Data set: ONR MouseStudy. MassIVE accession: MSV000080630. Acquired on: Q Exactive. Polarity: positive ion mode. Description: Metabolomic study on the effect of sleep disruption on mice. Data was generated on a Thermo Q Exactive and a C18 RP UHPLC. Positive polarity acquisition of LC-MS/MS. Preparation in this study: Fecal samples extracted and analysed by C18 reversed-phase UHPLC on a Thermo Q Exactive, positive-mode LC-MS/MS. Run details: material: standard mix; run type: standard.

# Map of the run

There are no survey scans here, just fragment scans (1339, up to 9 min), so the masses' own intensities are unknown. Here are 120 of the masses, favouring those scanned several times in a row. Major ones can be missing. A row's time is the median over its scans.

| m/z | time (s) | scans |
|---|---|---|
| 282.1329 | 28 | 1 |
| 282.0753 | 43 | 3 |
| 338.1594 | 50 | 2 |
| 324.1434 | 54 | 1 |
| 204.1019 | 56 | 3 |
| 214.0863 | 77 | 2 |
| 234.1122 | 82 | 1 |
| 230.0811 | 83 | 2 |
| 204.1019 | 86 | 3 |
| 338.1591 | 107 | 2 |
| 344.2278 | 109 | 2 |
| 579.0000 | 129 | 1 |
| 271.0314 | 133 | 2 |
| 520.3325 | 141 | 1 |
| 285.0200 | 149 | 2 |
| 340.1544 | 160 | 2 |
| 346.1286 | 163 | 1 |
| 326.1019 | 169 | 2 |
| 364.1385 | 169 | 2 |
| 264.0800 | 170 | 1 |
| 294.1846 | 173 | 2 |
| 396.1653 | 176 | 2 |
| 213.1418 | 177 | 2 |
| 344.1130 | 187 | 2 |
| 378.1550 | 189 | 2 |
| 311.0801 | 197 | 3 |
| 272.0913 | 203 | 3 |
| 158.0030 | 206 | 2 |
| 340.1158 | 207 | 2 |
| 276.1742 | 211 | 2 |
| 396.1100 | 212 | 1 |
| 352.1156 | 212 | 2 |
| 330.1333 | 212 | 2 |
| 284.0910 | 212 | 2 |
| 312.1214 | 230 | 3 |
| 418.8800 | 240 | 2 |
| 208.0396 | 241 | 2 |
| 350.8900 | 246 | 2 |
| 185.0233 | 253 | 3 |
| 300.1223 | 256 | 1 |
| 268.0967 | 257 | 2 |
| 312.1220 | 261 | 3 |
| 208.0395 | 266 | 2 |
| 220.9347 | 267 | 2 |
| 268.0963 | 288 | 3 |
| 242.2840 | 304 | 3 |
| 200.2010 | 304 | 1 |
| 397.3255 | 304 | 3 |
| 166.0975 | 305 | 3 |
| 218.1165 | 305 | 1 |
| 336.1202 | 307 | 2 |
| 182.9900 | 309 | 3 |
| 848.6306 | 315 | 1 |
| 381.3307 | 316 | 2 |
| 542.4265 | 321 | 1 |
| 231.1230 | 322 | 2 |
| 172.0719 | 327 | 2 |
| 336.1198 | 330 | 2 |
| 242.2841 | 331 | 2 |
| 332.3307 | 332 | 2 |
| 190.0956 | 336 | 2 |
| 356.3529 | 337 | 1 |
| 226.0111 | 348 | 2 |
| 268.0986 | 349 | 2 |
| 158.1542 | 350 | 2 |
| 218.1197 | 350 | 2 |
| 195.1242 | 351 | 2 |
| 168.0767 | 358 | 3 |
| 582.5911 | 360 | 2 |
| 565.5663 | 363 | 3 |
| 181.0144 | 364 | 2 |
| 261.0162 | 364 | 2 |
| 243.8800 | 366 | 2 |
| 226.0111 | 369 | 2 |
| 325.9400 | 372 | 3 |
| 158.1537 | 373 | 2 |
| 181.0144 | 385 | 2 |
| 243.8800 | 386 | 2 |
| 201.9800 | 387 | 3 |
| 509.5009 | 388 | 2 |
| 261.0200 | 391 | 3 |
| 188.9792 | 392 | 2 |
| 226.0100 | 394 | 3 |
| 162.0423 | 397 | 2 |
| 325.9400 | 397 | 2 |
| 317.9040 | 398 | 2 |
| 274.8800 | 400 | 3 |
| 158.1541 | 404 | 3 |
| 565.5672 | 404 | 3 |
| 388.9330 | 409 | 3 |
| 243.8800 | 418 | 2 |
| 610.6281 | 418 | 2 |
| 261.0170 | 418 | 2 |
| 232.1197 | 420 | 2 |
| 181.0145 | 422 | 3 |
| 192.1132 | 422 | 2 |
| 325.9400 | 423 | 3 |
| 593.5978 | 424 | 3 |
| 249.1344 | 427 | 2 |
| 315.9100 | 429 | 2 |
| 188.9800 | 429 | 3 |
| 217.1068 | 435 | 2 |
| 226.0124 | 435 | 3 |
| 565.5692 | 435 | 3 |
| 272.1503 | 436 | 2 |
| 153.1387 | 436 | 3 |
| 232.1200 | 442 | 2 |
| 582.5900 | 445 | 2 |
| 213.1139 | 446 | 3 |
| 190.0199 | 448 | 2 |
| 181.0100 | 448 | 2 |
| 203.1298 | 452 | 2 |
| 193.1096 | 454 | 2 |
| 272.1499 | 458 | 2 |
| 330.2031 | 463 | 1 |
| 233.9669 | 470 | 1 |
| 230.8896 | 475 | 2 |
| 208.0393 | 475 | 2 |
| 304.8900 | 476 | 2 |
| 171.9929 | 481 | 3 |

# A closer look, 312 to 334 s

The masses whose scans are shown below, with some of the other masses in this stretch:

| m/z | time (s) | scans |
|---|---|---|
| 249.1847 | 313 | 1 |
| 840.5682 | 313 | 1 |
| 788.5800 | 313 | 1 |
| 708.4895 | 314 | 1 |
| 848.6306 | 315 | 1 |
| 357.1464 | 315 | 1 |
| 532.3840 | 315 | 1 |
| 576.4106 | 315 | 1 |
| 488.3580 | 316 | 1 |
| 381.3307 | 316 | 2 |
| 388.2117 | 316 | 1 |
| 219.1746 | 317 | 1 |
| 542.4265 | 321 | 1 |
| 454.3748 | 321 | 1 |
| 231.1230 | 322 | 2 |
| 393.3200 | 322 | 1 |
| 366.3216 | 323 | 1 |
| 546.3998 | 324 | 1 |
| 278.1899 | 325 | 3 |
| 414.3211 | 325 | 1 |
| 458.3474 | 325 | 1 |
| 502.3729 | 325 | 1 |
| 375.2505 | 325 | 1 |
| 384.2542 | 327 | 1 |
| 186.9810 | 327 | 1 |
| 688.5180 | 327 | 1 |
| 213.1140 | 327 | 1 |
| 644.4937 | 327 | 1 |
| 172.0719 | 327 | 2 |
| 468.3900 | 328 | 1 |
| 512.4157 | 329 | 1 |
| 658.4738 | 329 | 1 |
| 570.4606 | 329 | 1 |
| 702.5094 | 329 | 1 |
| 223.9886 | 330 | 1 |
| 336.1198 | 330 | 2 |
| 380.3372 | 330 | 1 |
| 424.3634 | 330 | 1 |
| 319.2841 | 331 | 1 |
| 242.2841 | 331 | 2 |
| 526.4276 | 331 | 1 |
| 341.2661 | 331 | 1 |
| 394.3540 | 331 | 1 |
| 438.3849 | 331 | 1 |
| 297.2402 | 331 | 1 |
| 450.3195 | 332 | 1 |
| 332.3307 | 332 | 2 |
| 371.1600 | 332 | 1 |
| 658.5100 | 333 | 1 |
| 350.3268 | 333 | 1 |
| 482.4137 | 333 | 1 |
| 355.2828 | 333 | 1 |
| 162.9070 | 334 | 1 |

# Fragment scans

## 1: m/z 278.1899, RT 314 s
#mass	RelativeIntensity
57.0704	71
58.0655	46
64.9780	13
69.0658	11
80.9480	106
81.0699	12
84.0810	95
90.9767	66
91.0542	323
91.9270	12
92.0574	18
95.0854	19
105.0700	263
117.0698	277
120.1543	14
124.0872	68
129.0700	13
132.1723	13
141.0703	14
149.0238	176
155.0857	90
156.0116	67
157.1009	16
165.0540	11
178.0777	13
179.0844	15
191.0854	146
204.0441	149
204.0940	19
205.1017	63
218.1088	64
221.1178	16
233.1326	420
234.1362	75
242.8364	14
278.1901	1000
Ion formula C20H24N+; adduct and structure open. Likely class: Dibenzocycloheptenes.
Peak formulas, by exact mass:
  57.0704 = C4H9+
  58.0655 = C3H8N+
  84.0810 = C5H10N+
  91.0542 = C7H7+
  95.0854 = C7H11+
  105.0700 = C8H9+
  117.0698 = C9H9+
  155.0857 = C12H11+
  191.0854 = C15H11+ loss of C5H13N
  205.1017 = C16H13+ loss of C4H11N
  218.1088 = C17H14+•
  233.1326 = C18H17+ loss of C2H7N
  278.1901 = precursor

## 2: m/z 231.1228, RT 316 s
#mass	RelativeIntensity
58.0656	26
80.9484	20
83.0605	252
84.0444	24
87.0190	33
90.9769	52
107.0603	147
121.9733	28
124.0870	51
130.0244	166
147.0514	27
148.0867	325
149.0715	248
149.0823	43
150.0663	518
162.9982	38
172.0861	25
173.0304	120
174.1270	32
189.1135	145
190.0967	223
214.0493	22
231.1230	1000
Ion formula C12H15N4O+; adduct and structure open.
Peak formulas, by exact mass:
  58.0656 = C3H8N+
  83.0605 = C4H7N2+
  84.0444 = C4H6NO+
  107.0603 = C6H7N2+
  124.0870 = C6H10N3+
  148.0867 = C8H10N3+ loss of C4H5NO
  149.0715 = C8H9N2O+ loss of C4H6N2
  149.0823 = C7H9N4+ loss of C5H6O
  150.0663 = C7H8N3O+ loss of C5H7N
  172.0861 = C10H10N3+ loss of C2H5NO
  189.1135 = C10H13N4+ loss of C2H2O
  190.0967 = C10H12N3O+ loss of C2H3N
  231.1230 = precursor

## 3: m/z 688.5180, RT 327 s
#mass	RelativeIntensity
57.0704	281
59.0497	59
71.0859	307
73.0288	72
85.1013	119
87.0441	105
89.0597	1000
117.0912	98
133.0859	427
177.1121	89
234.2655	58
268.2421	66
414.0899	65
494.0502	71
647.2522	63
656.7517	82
Tentatively CCCCCCCCCCCCOCCOCCOCCOCCOCCOCCOCCOCCOCCOCCOCCO or a related isomer (C34H70O12, [M+NH4]+). Likely class: Organooxygen compounds.
Peak formulas, by exact mass:
  57.0704 = C4H9+
  59.0497 = C3H7O+
  71.0859 = C5H11+
  73.0288 = C3H5O2+
  85.1013 = C6H13+
  87.0441 = C4H7O2+
  89.0597 = C4H9O2+
  117.0912 = C6H13O2+
  133.0859 = C6H13O3+
  177.1121 = C8H17O4+

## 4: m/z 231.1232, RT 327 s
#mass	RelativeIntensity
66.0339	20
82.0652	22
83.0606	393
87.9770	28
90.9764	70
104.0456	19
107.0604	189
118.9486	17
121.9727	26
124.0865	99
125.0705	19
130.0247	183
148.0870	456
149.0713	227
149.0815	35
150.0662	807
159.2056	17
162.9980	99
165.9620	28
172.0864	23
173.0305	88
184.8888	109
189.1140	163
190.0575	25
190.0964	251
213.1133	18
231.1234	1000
Tentative composition C12H15N4O+.
Peak formulas, by exact mass:
  83.0606 = C4H7N2+
  107.0604 = C6H7N2+
  124.0865 = C6H10N3+
  148.0870 = C8H10N3+ loss of C4H5NO
  149.0713 = C8H9N2O+ loss of C4H6N2
  149.0815 = C7H9N4+ loss of C5H6O
  150.0662 = C7H8N3O+ loss of C5H7N
  189.1140 = C10H13N4+ loss of C2H2O
  190.0964 = C10H12N3O+ loss of C2H3N
  231.1234 = precursor

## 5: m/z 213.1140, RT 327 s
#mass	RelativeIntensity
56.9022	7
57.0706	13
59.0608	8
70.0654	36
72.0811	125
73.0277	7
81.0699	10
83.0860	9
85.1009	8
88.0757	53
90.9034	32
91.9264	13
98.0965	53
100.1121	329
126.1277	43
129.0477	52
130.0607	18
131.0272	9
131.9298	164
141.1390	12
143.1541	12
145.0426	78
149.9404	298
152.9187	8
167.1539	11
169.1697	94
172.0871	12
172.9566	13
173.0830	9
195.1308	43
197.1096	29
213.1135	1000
Low-mass fragments fit 126.1277 C8H16N+, 100.1121 C6H14N+, 98.0965 C6H12N+, 72.0811 C4H10N+, 70.0654 C4H8N+.

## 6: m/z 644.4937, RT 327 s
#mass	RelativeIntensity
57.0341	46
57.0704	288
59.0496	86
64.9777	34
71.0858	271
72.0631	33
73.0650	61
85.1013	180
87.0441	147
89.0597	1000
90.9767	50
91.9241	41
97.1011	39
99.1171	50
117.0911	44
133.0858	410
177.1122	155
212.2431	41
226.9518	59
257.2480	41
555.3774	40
Tentatively CCCCCCCCCCCCOCCOCCOCCOCCOCCOCCOCCOCCOCCOCCO or a related isomer (C32H66O11, [M+NH4]+). Likely class: Organooxygen compounds.
Peak formulas, by exact mass:
  57.0341 = C3H5O+
  57.0704 = C4H9+
  59.0496 = C3H7O+
  71.0858 = C5H11+
  73.0650 = C4H9O+
  85.1013 = C6H13+
  87.0441 = C4H7O2+
  89.0597 = C4H9O2+
  99.1171 = C7H15+
  117.0911 = C6H13O2+
  133.0858 = C6H13O3+
  177.1122 = C8H17O4+
  257.2480 = C16H33O2+

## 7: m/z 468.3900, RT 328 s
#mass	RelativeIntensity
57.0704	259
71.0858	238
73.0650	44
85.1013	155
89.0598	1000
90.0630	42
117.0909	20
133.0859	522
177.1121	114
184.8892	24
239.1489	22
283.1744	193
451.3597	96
Tentatively Hexaethylene glycol monododecyl ether, CCCCCCCCCCCCOCCOCCOCCOCCOCCOCCO or a related isomer (C24H50O7, [M+NH4]+).
Peak formulas, by exact mass:
  57.0704 = C4H9+
  71.0858 = C5H11+
  73.0650 = C4H9O+
  85.1013 = C6H13+
  283.1744 = C12H27O7+

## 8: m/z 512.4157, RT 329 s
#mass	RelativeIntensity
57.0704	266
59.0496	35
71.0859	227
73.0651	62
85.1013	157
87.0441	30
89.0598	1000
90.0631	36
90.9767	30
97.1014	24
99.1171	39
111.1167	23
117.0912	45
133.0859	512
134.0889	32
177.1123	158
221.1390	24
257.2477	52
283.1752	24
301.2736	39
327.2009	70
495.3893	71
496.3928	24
Tentatively Dodecylheptaglycol, CCCCCCCCCCCCOCCOCCOCCOCCOCCOCCOCCO or a related isomer (C26H54O8, [M+NH4]+). Likely class: Organooxygen compounds.
Peak formulas, by exact mass:
  57.0704 = C4H9+
  71.0859 = C5H11+
  73.0651 = C4H9O+
  85.1013 = C6H13+
  89.0598 = C4H9O2+
  117.0912 = C6H13O2+
  133.0859 = C6H13O3+
  177.1123 = C8H17O4+
  257.2477 = C16H33O2+
  327.2009 = C14H31O8+
  495.3893 = C26H55O8+ loss of NH3

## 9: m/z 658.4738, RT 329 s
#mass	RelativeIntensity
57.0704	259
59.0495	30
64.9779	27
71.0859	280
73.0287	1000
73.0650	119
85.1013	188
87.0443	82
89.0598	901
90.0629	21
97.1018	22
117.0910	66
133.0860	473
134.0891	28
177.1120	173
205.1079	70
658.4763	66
Tentative composition C32H68NO12+.
Peak formulas, by exact mass:
  57.0704 = C4H9+
  71.0859 = C5H11+
  73.0287 = C3H5O2+
  73.0650 = C4H9O+
  85.1013 = C6H13+
  87.0443 = C4H7O2+
  89.0598 = C4H9O2+
  117.0910 = C6H13O2+
  133.0860 = C6H13O3+
  177.1120 = C8H17O4+
  205.1079 = C9H17O5+
  658.4763 = precursor
Ranked candidates for C32H64O12 [M+NH4]+:
  CCCCCCCCCCOCCOCCOCCOCCOCCOCCOCCOCCOCCOCCC(=O)OC: 5%
  CCCCCCCCCCOCCOCCOCCOCCOCCOCCOCCOCCOCCOCCOC(C)=O: 5%
  other: 90%

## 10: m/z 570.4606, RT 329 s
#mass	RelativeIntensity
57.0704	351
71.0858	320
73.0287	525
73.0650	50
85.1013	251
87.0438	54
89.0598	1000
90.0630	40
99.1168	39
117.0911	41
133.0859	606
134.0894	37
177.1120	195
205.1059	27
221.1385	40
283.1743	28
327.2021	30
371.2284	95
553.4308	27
Tentatively CCCCCCCCCCCCCOCCOCCOCCOCCOCCOCCOCCOCCO or a related isomer (C29H60O9, [M+NH4]+). Likely class: Organooxygen compounds.
Peak formulas, by exact mass:
  57.0704 = C4H9+
  71.0858 = C5H11+
  73.0287 = C3H5O2+
  73.0650 = C4H9O+
  85.1013 = C6H13+
  87.0438 = C4H7O2+
  89.0598 = C4H9O2+
  117.0911 = C6H13O2+
  133.0859 = C6H13O3+
  177.1120 = C8H17O4+
  371.2284 = C16H35O9+

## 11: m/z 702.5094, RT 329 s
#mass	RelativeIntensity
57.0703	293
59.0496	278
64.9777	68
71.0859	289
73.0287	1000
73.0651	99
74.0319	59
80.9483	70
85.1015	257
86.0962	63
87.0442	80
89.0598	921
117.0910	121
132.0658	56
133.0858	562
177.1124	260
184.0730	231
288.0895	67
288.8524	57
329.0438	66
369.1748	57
Low-mass fragments fit 132.0658 C5H10NO3+, 89.0598 C4H9O2+, 87.0442 C4H7O2+, 86.0962 C5H12N+, 85.1015 C6H13+, 73.0287 C3H5O2+, 71.0859 C5H11+, 59.0496 C3H7O+, 57.0703 C4H9+. Often a marker: 89.0598 (polyethylene glycol unit); isomers are possible. Ranked ion formulas (unconfirmed): C38H73NO8P+, score 0.23.

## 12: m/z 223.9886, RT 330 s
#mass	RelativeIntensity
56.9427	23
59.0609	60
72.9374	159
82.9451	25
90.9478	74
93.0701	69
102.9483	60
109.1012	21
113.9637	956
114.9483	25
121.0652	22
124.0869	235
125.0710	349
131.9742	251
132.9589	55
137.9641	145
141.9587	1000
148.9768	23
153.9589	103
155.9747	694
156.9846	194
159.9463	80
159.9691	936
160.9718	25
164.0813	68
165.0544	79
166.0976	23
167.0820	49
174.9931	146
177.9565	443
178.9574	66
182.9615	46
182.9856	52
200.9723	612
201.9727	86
Likely inorganic or metal-containing ion.

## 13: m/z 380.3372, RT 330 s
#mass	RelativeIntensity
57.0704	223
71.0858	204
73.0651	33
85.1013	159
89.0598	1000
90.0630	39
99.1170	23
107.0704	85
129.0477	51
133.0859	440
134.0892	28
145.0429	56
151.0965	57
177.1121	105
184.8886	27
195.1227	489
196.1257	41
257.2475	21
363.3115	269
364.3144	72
Likely 3,6,9,12-Tetraoxatetracosan-1-ol, CCCCCCCCCCCCOCCOCCOCCOCCO or a close isomer (C20H42O5, [M+NH4]+). Likely class: Organooxygen compounds.
Peak formulas, by exact mass:
  57.0704 = C4H9+
  71.0858 = C5H11+
  85.1013 = C6H13+
  107.0704 = C4H11O3+
  151.0965 = C6H15O4+
  195.1227 = C8H19O5+
  363.3115 = C20H43O5+ loss of NH3

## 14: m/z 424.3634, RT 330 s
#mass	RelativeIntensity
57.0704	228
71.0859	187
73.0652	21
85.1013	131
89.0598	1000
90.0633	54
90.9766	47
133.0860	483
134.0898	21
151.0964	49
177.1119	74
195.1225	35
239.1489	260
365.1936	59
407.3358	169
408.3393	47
Tentatively Laureth-5, CCCCCCCCCCCCOCCOCCOCCOCCOCCO or a related isomer (C22H46O6, [M+NH4]+). Likely class: Organooxygen compounds.
Peak formulas, by exact mass:
  57.0704 = C4H9+
  71.0859 = C5H11+
  85.1013 = C6H13+
  151.0964 = C6H15O4+
  239.1489 = C10H23O6+
  407.3358 = C22H47O6+ loss of NH3

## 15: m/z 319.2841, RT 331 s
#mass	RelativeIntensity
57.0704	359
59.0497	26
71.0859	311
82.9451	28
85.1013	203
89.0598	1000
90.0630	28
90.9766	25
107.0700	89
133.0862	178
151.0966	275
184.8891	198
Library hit: Triethylene Glycol Monododecyl Ether; C18H38O4; [M+H]+; O(CCCCCCCCCCCC)CCOCCOCCO. Chain, branch and double-bond positions are not determined.
Peak formulas, by exact mass:
  57.0704 = C4H9+
  71.0859 = C5H11+
  85.1013 = C6H13+
  107.0700 = C4H11O3+
  151.0966 = C6H15O4+

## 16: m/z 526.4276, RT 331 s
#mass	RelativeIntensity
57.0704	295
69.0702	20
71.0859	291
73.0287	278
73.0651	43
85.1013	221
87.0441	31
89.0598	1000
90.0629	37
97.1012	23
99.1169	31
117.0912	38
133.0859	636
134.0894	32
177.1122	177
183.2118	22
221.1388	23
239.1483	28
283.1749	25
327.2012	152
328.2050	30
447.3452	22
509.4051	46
Tentatively CCCCCCCCCCCCCOCCOCCOCCOCCOCCOCCOCCO or a related isomer (C27H56O8, [M+NH4]+).
Peak formulas, by exact mass:
  57.0704 = C4H9+
  71.0859 = C5H11+
  73.0287 = C3H5O2+
  73.0651 = C4H9O+
  85.1013 = C6H13+
  327.2012 = C14H31O8+
  509.4051 = C27H57O8+ loss of NH3

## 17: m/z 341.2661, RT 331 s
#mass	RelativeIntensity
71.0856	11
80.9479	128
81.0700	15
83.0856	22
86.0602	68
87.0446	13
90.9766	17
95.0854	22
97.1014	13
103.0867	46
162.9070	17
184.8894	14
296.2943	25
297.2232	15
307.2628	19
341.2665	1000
Elutes with scan 15, and together they fit one molecule, C18H38O4, as [M+H]+ there and [M+Na]+ here. So this ion is probably C18H38NaO4+.

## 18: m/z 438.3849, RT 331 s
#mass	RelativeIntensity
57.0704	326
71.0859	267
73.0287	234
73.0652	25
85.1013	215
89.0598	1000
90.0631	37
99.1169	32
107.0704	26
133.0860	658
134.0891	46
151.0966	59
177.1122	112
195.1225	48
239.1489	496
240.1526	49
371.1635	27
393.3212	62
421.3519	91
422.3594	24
Low-mass fragments fit 89.0598 C4H9O2+, 85.1013 C6H13+, 73.0287 C3H5O2+, 71.0859 C5H11+, 57.0704 C4H9+. Often a marker: 89.0598 (polyethylene glycol unit); isomers are possible.

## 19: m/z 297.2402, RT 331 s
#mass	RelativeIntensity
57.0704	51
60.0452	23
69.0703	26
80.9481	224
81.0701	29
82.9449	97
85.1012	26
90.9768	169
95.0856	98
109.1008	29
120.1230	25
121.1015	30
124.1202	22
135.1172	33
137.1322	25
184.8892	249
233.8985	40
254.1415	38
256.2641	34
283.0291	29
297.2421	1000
Tentative composition C18H33O3+. A better scan would help confirm this.

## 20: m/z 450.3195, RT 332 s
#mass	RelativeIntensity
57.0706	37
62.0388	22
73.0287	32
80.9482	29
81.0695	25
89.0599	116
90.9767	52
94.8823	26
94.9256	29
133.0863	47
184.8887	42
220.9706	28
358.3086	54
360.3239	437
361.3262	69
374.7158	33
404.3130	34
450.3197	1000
Tentative composition C24H45NNaO5+.
Peak formulas, by exact mass:
  57.0706 = C4H9+
  73.0287 = C3H5O2+
  81.0695 = C6H9+
  404.3130 = C23H43NNaO3+ loss of CH2O2
  450.3197 = precursor

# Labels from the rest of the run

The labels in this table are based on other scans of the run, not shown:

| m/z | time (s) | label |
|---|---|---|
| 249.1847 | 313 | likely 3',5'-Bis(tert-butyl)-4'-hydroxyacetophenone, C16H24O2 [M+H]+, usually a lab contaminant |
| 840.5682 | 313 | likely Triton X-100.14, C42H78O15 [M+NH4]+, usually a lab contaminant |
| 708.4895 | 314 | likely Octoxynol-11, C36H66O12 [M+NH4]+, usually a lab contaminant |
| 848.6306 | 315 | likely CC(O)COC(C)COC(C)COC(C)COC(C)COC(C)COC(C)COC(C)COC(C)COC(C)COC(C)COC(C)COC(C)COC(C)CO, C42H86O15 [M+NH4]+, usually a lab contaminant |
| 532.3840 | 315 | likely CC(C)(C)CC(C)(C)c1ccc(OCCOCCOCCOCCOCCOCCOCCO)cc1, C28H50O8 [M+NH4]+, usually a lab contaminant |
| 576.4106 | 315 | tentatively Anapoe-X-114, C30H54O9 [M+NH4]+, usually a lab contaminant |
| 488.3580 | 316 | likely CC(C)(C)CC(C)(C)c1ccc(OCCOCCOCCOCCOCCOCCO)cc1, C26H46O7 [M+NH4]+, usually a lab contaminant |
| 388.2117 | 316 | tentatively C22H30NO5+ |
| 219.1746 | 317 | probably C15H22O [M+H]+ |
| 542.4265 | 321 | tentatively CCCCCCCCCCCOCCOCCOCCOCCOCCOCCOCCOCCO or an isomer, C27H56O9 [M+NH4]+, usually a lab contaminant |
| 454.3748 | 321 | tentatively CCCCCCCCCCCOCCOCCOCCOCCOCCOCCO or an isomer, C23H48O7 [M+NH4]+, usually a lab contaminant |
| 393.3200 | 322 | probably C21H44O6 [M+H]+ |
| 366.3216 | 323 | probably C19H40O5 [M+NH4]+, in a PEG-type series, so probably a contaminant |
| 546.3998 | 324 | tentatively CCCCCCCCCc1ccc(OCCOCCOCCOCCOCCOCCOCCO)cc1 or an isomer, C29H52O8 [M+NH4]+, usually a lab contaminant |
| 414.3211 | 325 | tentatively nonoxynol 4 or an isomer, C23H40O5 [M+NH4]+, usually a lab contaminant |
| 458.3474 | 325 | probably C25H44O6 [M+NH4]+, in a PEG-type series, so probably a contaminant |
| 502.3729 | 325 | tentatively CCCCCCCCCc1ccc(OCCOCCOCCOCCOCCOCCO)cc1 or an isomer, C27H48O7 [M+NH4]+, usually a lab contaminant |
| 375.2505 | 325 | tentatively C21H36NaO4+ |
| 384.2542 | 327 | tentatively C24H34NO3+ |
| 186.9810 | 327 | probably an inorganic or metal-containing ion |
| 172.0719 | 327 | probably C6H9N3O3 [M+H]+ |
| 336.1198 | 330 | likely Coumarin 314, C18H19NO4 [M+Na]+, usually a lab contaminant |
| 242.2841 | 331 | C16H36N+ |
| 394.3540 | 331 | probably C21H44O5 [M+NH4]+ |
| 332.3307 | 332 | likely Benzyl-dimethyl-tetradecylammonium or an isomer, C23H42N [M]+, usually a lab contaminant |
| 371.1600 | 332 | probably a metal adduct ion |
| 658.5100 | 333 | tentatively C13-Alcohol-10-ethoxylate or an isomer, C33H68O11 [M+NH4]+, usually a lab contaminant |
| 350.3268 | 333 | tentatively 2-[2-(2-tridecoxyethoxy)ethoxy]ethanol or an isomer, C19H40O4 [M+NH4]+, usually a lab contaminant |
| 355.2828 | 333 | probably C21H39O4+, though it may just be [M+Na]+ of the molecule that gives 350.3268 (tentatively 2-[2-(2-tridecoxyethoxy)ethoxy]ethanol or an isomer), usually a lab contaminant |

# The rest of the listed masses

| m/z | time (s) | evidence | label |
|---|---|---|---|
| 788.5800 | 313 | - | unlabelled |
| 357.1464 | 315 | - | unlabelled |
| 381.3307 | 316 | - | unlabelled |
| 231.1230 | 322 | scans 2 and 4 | C12H15N4O+ |
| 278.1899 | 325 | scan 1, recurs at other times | C20H24N+ (perhaps background, or a peak's tail) |
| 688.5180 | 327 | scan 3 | tentatively CCCCCCCCCCCCOCCOCCOCCOCCOCCOCCOCCOCCOCCOCCOCCO or an isomer, C34H70O12 [M+NH4]+, usually a lab contaminant |
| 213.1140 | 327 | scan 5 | unlabelled |
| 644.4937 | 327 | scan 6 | tentatively CCCCCCCCCCCCOCCOCCOCCOCCOCCOCCOCCOCCOCCOCCO or an isomer, C32H66O11 [M+NH4]+, usually a lab contaminant |
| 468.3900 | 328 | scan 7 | tentatively Hexaethylene glycol monododecyl ether or an isomer, C24H50O7 [M+NH4]+, usually a lab contaminant |
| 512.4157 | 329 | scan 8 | tentatively Dodecylheptaglycol or an isomer, C26H54O8 [M+NH4]+, usually a lab contaminant |
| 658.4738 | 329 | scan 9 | tentatively C32H68NO12+ |
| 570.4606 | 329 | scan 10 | tentatively CCCCCCCCCCCCCOCCOCCOCCOCCOCCOCCOCCOCCO or an isomer, C29H60O9 [M+NH4]+, usually a lab contaminant |
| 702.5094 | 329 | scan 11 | unlabelled |
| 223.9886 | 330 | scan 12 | probably an inorganic or metal-containing ion |
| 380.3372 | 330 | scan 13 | likely 3,6,9,12-Tetraoxatetracosan-1-ol or an isomer, C20H42O5 [M+NH4]+, usually a lab contaminant |
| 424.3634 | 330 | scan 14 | tentatively Laureth-5 or an isomer, C22H46O6 [M+NH4]+, usually a lab contaminant |
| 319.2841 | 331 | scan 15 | putatively Triethylene Glycol Monododecyl Ether or an isomer, C18H38O4 [M+H]+, usually a lab contaminant |
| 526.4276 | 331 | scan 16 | tentatively CCCCCCCCCCCCCOCCOCCOCCOCCOCCOCCOCCO or an isomer, C27H56O8 [M+NH4]+, usually a lab contaminant |
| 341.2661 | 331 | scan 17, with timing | probably [M+Na]+ of the molecule that gives 319.2841 (putatively Triethylene Glycol Monododecyl Ether or an isomer), usually a lab contaminant |
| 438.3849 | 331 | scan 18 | unlabelled |
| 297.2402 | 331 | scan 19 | tentatively C18H33O3+ |
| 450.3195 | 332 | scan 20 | tentatively C24H45NNaO5+ |
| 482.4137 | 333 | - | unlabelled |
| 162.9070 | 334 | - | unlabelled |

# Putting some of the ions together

- At 331 s, 2 masses probably come from one molecule, putatively Triethylene Glycol Monododecyl Ether or an isomer (C18H38O4), usually a lab contaminant: 319.2841 [M+H]+ and 341.2661 [M+Na]+.